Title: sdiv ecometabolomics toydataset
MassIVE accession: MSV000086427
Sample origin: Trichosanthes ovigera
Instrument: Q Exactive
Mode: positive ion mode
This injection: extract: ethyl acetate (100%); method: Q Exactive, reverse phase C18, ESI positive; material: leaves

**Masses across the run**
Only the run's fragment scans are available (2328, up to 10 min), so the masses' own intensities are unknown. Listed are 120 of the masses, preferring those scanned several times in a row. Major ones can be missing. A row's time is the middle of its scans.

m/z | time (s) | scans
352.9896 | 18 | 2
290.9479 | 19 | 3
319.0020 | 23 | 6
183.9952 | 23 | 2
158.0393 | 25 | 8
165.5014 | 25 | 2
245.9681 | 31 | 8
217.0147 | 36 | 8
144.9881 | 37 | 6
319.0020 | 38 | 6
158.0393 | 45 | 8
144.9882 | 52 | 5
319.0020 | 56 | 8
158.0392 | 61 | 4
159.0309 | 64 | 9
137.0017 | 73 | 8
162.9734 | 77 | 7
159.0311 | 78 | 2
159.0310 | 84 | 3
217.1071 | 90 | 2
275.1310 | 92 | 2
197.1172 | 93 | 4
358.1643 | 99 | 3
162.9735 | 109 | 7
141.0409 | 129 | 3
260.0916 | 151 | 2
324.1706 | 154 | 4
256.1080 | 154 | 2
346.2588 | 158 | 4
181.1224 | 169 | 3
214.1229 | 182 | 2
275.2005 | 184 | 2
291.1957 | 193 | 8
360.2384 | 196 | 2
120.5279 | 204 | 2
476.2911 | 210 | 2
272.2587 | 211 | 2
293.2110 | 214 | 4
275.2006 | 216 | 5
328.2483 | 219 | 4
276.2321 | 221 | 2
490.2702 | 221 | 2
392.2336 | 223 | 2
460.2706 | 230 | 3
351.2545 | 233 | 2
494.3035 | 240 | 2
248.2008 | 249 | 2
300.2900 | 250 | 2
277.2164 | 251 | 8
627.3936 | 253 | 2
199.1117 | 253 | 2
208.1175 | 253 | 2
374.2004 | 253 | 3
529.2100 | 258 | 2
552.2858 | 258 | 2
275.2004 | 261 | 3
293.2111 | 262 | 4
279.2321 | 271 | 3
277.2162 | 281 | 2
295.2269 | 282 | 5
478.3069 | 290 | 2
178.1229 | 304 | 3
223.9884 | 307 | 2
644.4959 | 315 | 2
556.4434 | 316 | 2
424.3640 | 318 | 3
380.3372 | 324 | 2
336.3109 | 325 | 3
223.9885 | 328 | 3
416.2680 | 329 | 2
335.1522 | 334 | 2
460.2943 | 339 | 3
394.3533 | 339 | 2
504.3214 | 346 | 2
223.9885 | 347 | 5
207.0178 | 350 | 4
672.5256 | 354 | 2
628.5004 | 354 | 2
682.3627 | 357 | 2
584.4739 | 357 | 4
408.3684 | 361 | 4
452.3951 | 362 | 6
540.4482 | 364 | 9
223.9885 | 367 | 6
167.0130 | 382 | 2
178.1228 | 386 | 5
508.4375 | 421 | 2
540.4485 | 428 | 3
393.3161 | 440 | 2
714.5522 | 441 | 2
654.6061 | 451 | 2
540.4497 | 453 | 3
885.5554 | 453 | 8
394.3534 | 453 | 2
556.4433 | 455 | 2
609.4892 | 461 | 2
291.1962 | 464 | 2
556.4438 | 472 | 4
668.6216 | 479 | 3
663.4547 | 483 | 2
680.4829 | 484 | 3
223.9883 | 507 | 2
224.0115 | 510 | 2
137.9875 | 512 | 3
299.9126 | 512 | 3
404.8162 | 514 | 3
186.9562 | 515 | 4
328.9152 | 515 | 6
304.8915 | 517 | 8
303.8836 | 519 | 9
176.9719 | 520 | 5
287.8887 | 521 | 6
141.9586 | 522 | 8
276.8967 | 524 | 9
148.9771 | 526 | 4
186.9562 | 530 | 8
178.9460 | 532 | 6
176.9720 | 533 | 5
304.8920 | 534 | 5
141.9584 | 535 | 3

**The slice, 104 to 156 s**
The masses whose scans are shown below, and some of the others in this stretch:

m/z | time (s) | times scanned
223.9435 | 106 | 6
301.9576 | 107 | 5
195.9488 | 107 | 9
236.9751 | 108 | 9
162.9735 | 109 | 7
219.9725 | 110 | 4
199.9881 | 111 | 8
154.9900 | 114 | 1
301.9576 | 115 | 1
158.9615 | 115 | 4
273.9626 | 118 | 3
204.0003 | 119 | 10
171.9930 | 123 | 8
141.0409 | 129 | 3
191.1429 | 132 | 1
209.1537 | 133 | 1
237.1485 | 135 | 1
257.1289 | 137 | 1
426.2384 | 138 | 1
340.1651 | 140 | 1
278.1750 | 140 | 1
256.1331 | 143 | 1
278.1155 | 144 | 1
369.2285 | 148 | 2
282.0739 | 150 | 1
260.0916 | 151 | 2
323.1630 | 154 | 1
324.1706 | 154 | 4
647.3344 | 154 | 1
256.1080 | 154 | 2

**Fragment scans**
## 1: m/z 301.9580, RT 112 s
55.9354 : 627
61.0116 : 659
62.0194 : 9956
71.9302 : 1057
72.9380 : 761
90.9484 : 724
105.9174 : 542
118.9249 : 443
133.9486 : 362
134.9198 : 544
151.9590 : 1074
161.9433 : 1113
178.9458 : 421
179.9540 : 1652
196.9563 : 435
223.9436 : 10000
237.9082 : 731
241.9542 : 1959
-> Reads as inorganic or metal-containing ion. (p = 0.80)

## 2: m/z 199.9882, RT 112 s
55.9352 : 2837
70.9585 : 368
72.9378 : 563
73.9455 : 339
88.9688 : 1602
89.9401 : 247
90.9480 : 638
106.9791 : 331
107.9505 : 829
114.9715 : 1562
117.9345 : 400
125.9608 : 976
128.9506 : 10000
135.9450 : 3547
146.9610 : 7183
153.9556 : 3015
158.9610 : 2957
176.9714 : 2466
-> Reads as inorganic or metal-containing ion. (p = 0.80)

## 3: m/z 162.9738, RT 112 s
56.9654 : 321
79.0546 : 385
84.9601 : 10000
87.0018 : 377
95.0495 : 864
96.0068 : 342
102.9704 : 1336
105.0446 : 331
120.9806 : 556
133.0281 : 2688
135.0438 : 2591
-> Reads as calcium adduct ion (CaC3H7O3S+). (p = 0.60)

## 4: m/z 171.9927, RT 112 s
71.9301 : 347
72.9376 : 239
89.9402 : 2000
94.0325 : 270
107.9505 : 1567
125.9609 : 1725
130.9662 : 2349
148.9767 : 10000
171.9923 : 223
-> Reads as inorganic or metal-containing ion. (p = 0.80)

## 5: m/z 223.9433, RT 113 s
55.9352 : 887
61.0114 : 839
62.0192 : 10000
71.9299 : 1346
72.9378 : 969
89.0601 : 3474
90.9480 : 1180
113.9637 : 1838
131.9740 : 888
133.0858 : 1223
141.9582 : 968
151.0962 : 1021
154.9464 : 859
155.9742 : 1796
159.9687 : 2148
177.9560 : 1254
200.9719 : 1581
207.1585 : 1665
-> Reads as inorganic or metal-containing ion. (p = 0.80)

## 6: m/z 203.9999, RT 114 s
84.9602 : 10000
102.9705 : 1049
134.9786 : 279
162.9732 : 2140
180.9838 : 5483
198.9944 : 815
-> Reads as inorganic or metal-containing ion. (p = 0.80)

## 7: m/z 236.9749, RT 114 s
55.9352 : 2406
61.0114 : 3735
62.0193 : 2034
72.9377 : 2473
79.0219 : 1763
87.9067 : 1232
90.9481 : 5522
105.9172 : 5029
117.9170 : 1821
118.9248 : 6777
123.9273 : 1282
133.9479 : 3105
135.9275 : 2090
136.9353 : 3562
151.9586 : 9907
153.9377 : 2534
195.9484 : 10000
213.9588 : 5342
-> Reads as inorganic or metal-containing ion. (p = 0.80)

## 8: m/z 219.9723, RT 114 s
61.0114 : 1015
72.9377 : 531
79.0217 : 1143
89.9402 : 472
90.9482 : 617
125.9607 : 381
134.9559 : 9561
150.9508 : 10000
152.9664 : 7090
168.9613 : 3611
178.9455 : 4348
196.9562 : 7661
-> Reads as inorganic or metal-containing ion. (p = 0.80)

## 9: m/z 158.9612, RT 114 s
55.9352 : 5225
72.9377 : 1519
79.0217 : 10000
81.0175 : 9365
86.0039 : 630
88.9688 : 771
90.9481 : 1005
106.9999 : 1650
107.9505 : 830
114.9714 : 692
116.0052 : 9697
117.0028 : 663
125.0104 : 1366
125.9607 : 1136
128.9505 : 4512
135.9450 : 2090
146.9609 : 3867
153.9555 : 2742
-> Reads as inorganic or metal-containing ion. (p = 0.80)

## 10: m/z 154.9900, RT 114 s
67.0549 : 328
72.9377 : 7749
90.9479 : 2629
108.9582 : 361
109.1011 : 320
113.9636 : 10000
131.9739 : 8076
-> Reads as inorganic or metal-containing ion. (p = 0.80)

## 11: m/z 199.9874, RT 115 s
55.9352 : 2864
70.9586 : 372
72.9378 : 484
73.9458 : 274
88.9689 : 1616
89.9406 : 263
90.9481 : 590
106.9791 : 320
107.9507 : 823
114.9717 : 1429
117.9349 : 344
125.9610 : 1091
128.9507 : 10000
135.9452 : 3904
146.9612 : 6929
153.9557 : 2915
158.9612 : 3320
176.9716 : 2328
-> Reads as inorganic or metal-containing ion. (p = 0.80)

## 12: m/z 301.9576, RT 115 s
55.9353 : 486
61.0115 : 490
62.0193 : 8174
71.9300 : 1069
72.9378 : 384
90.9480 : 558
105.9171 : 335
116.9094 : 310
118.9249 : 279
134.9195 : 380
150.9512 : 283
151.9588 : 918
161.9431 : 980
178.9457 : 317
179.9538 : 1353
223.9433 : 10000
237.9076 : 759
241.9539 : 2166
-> Reads as inorganic or metal-containing ion. (p = 0.80)

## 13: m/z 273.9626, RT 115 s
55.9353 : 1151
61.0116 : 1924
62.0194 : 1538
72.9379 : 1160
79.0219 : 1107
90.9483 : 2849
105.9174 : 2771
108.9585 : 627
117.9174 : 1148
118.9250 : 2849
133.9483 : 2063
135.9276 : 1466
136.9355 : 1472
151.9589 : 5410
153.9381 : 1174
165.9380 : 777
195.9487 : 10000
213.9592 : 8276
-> Reads as inorganic or metal-containing ion. (p = 0.80)

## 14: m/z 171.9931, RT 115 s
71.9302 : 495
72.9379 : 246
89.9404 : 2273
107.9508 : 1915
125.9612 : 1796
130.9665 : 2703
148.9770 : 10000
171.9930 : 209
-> Reads as inorganic or metal-containing ion. (p = 0.80)

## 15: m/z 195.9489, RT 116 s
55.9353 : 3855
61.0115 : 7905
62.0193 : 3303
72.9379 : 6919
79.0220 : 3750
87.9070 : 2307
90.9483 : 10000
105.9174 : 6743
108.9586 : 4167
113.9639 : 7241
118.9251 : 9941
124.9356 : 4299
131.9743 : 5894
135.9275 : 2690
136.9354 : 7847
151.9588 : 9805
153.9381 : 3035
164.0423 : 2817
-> Reads as inorganic or metal-containing ion. (p = 0.80)

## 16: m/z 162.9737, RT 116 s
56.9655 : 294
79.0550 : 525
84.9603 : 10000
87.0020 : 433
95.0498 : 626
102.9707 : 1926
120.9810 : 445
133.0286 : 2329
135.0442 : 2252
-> Reads as calcium adduct ion (CaC3H7O3S+). (p = 0.60)

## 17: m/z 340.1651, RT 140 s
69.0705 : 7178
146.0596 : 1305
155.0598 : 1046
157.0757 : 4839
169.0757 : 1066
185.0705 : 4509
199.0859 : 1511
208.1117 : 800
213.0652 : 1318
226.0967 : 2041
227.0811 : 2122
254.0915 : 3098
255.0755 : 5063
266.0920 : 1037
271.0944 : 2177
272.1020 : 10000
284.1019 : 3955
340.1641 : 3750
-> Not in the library, but it fragments like neoechinulin A (C=CC(C)(C)c1[nH]c2ccccc2c1C=C1NC(=O)C(C)NC1=O) offset by +15.9949 = +O. Likely C19H21N3O3, observed as [M+H]+. Treat the relationship as a lead only.
Annotated peaks:
340.1641 = C19H22N3O3+ precursor
272.1020 = C14H14N3O3+
271.0944 = C14H13N3O3+•
255.0755 = C14H11N2O3+
254.0915 = C14H12N3O2+
227.0811 = C13H11N2O2+
213.0652 = C12H9N2O2+
199.0859 = C12H11N2O+
185.0705 = C11H9N2O+
169.0757 = C11H9N2+
157.0757 = C10H9N2+
146.0596 = C9H8NO+
69.0705 = C5H9+

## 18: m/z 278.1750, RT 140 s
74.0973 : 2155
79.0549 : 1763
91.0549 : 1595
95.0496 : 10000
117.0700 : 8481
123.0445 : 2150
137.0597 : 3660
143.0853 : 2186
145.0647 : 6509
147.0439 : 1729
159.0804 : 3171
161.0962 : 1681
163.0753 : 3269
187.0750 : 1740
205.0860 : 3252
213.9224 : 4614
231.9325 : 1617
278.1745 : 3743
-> Tentatively the lipid FA 12:5;O2 amide of isobutylamine (C16H23NO3, [M+H]+). (p = 0.53).
Annotated peaks:
278.1745 = C16H24NO3+ precursor
205.0860 = C12H13O3+
163.0753 = C10H11O2+
161.0962 = C11H13O+
159.0804 = C11H11O+
147.0439 = C9H7O2+
145.0647 = C10H9O+
143.0853 = C11H11+
137.0597 = C8H9O2+
123.0445 = C7H7O2+
117.0700 = C9H9+
95.0496 = C6H7O+
91.0549 = C7H7+
79.0549 = C6H7+
74.0973 = C4H12N+

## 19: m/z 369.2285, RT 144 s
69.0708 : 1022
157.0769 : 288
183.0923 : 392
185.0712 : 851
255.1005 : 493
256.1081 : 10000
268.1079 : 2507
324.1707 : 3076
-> Precursor loses C2H7N to 324.1707. Formula candidates: C21H29N4O2+ 0.80. Top candidate: [M+H]+ of C21H28N4O2. Assuming C21H29N4O2+: peaks explained: 324.1707 C19H22N3O2+, 268.1079 C15H14N3O2+, 256.1081 C14H14N3O2+, 185.0712 C11H9N2O+, 69.0708 C5H9+.

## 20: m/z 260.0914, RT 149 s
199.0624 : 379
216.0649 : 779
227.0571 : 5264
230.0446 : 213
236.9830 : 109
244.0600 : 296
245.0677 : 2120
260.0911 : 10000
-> [M+H]+, C14H13NO4, COc1ccc2c(OC)c3ccoc3nc2c1OC, Skimmianine [level 2] Regioisomers cannot be ruled out by MS2. Belongs to Organoheterocyclic compounds / Quinolines and derivatives.
Annotated peaks:
260.0911 = C14H14NO4+ precursor
245.0677 = C13H11NO4+•
244.0600 = C13H10NO4+
230.0446 = C12H8NO4+
227.0571 = C13H9NO3+•
216.0649 = C12H10NO3+

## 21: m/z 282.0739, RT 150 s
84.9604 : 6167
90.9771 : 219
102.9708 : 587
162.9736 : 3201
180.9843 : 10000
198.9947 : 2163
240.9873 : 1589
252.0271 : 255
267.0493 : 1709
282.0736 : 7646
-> Appears at about the same time as scan 20, and together they fit one molecule, C14H13NO4, as [M+H]+ there and [M+Na]+ here. The ion is then C14H13NNaO4+.

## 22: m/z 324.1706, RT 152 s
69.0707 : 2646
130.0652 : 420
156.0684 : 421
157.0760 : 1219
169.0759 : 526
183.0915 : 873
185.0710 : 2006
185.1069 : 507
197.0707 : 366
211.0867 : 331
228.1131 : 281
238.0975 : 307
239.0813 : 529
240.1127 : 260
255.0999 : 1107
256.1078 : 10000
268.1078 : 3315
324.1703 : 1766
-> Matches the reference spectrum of neoechinulin A. Formula C19H21N3O2, ion [M+H]+, structure C=CC(C)(C)c1[nH]c2ccccc2c1C=C1NC(=O)C(C)NC1=O. The spectrum does not separate it from C=CC(C)(C)c1[nH]c2ccccc2c1Cc1[nH]c(=O)c(C)nc1O. Class: Organic acids and derivatives / Carboxylic acids and derivatives.
Annotated peaks:
324.1703 = C19H22N3O2+ precursor
268.1078 = C15H14N3O2+
256.1078 = C14H14N3O2+
255.0999 = C14H13N3O2+•
240.1127 = C14H14N3O+
239.0813 = C14H11N2O2+
238.0975 = C14H12N3O+
228.1131 = C13H14N3O+
211.0867 = C13H11N2O+
197.0707 = C12H9N2O+
185.1069 = C12H13N2+
185.0710 = C11H9N2O+
183.0915 = C12H11N2+
169.0759 = C11H9N2+
157.0760 = C10H9N2+
130.0652 = C9H8N+
69.0707 = C5H9+

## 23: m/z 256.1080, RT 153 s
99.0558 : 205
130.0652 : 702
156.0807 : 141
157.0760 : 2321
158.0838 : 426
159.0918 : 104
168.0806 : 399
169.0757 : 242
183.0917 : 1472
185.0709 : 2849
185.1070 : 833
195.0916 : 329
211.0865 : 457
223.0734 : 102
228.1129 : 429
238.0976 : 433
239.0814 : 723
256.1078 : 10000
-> The ion is C14H14N3O2+. (p = 1.00).
Annotated peaks:
256.1078 = C14H14N3O2+ precursor
239.0814 = C14H11N2O2+
238.0976 = C14H12N3O+
228.1129 = C13H14N3O+
211.0865 = C13H11N2O+
195.0916 = C13H11N2+
185.1070 = C12H13N2+
185.0709 = C11H9N2O+
183.0917 = C12H11N2+
169.0757 = C11H9N2+
168.0806 = C12H10N+
158.0838 = C10H10N2+•
157.0760 = C10H9N2+
156.0807 = C11H10N+
130.0652 = C9H8N+
99.0558 = C4H7N2O+

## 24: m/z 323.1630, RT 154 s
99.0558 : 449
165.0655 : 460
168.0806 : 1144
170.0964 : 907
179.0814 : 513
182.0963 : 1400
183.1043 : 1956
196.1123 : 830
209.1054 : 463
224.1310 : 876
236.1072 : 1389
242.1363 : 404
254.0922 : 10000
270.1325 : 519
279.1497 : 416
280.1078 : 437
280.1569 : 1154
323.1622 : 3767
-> Precursor loses HNCO to 280.1569.

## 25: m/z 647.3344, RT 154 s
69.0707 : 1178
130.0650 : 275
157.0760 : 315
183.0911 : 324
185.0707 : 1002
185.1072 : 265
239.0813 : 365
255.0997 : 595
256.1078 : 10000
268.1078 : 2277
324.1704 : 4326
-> Appears at about the same time as scan 22, and together they fit one molecule, C19H21N3O2, as [M+H]+ there and [2M+H]+ here. That would make the ion C38H43N6O4+.
Annotated peaks:
324.1704 = C19H22N3O2+
268.1078 = C15H14N3O2+
256.1078 = C14H14N3O2+
255.0997 = C12H11N6O+
185.0707 = C11H9N2O+
69.0707 = C5H9+

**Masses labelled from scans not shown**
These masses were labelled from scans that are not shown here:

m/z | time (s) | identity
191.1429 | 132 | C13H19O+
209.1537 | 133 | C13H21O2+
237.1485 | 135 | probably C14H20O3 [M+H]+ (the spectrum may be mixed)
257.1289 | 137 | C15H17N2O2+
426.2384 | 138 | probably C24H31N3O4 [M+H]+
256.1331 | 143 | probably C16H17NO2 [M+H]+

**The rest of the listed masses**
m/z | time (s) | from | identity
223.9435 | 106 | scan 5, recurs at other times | probably an inorganic or metal-containing ion (perhaps background, or a peak's tail)
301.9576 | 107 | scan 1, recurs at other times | probably an inorganic or metal-containing ion (perhaps background, or a peak's tail)
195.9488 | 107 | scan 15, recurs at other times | probably an inorganic or metal-containing ion (perhaps background, or a peak's tail)
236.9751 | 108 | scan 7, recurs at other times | probably an inorganic or metal-containing ion (perhaps background, or a peak's tail)
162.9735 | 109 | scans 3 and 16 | probably a calcium adduct ion
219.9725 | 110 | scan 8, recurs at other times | probably an inorganic or metal-containing ion (perhaps background, or a peak's tail)
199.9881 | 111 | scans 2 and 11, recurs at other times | probably an inorganic or metal-containing ion (perhaps background, or a peak's tail)
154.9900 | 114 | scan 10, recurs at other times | probably an inorganic or metal-containing ion (perhaps background, or a peak's tail)
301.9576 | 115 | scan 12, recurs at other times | probably an inorganic or metal-containing ion (perhaps background, or a peak's tail)
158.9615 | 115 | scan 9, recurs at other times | probably an inorganic or metal-containing ion (perhaps background, or a peak's tail)
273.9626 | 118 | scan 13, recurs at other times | probably an inorganic or metal-containing ion (perhaps background, or a peak's tail)
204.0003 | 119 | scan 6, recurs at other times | probably an inorganic or metal-containing ion (perhaps background, or a peak's tail)
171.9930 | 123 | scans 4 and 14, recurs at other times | probably an inorganic or metal-containing ion (perhaps background, or a peak's tail)
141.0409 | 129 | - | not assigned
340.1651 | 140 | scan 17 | probably C19H21N3O3 [M+H]+
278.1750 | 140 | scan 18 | tentatively FA 12:5;O2 amide of isobutylamine, C16H23NO3 [M+H]+
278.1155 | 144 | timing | probably [M+Na]+ of the molecule that gives 256.1331 (C16H17NO2)
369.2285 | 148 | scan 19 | not assigned
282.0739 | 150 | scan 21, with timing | probably [M+Na]+ of the molecule that gives 260.0916 (putatively Skimmianine)
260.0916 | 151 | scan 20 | putatively Skimmianine, C14H13NO4 [M+H]+
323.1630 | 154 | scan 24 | not assigned
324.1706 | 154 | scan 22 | putatively neoechinulin A or an isomer, C19H21N3O2 [M+H]+
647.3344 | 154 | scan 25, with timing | probably [2M+H]+ of the molecule that gives 324.1706 (putatively neoechinulin A or an isomer)
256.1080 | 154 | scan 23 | C14H14N3O2+

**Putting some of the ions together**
- At 143 s, 2 masses probably come from one molecule, C16H17NO2: 256.1331 [M+H]+ and 278.1155 [M+Na]+.
- At 151 s, 2 masses probably come from one molecule, putatively Skimmianine (C14H13NO4): 260.0916 [M+H]+ and 282.0739 [M+Na]+.
- At 154 s, 2 masses probably come from one molecule, putatively neoechinulin A or an isomer (C19H21N3O2): 324.1706 [M+H]+ and 647.3344 [2M+H]+.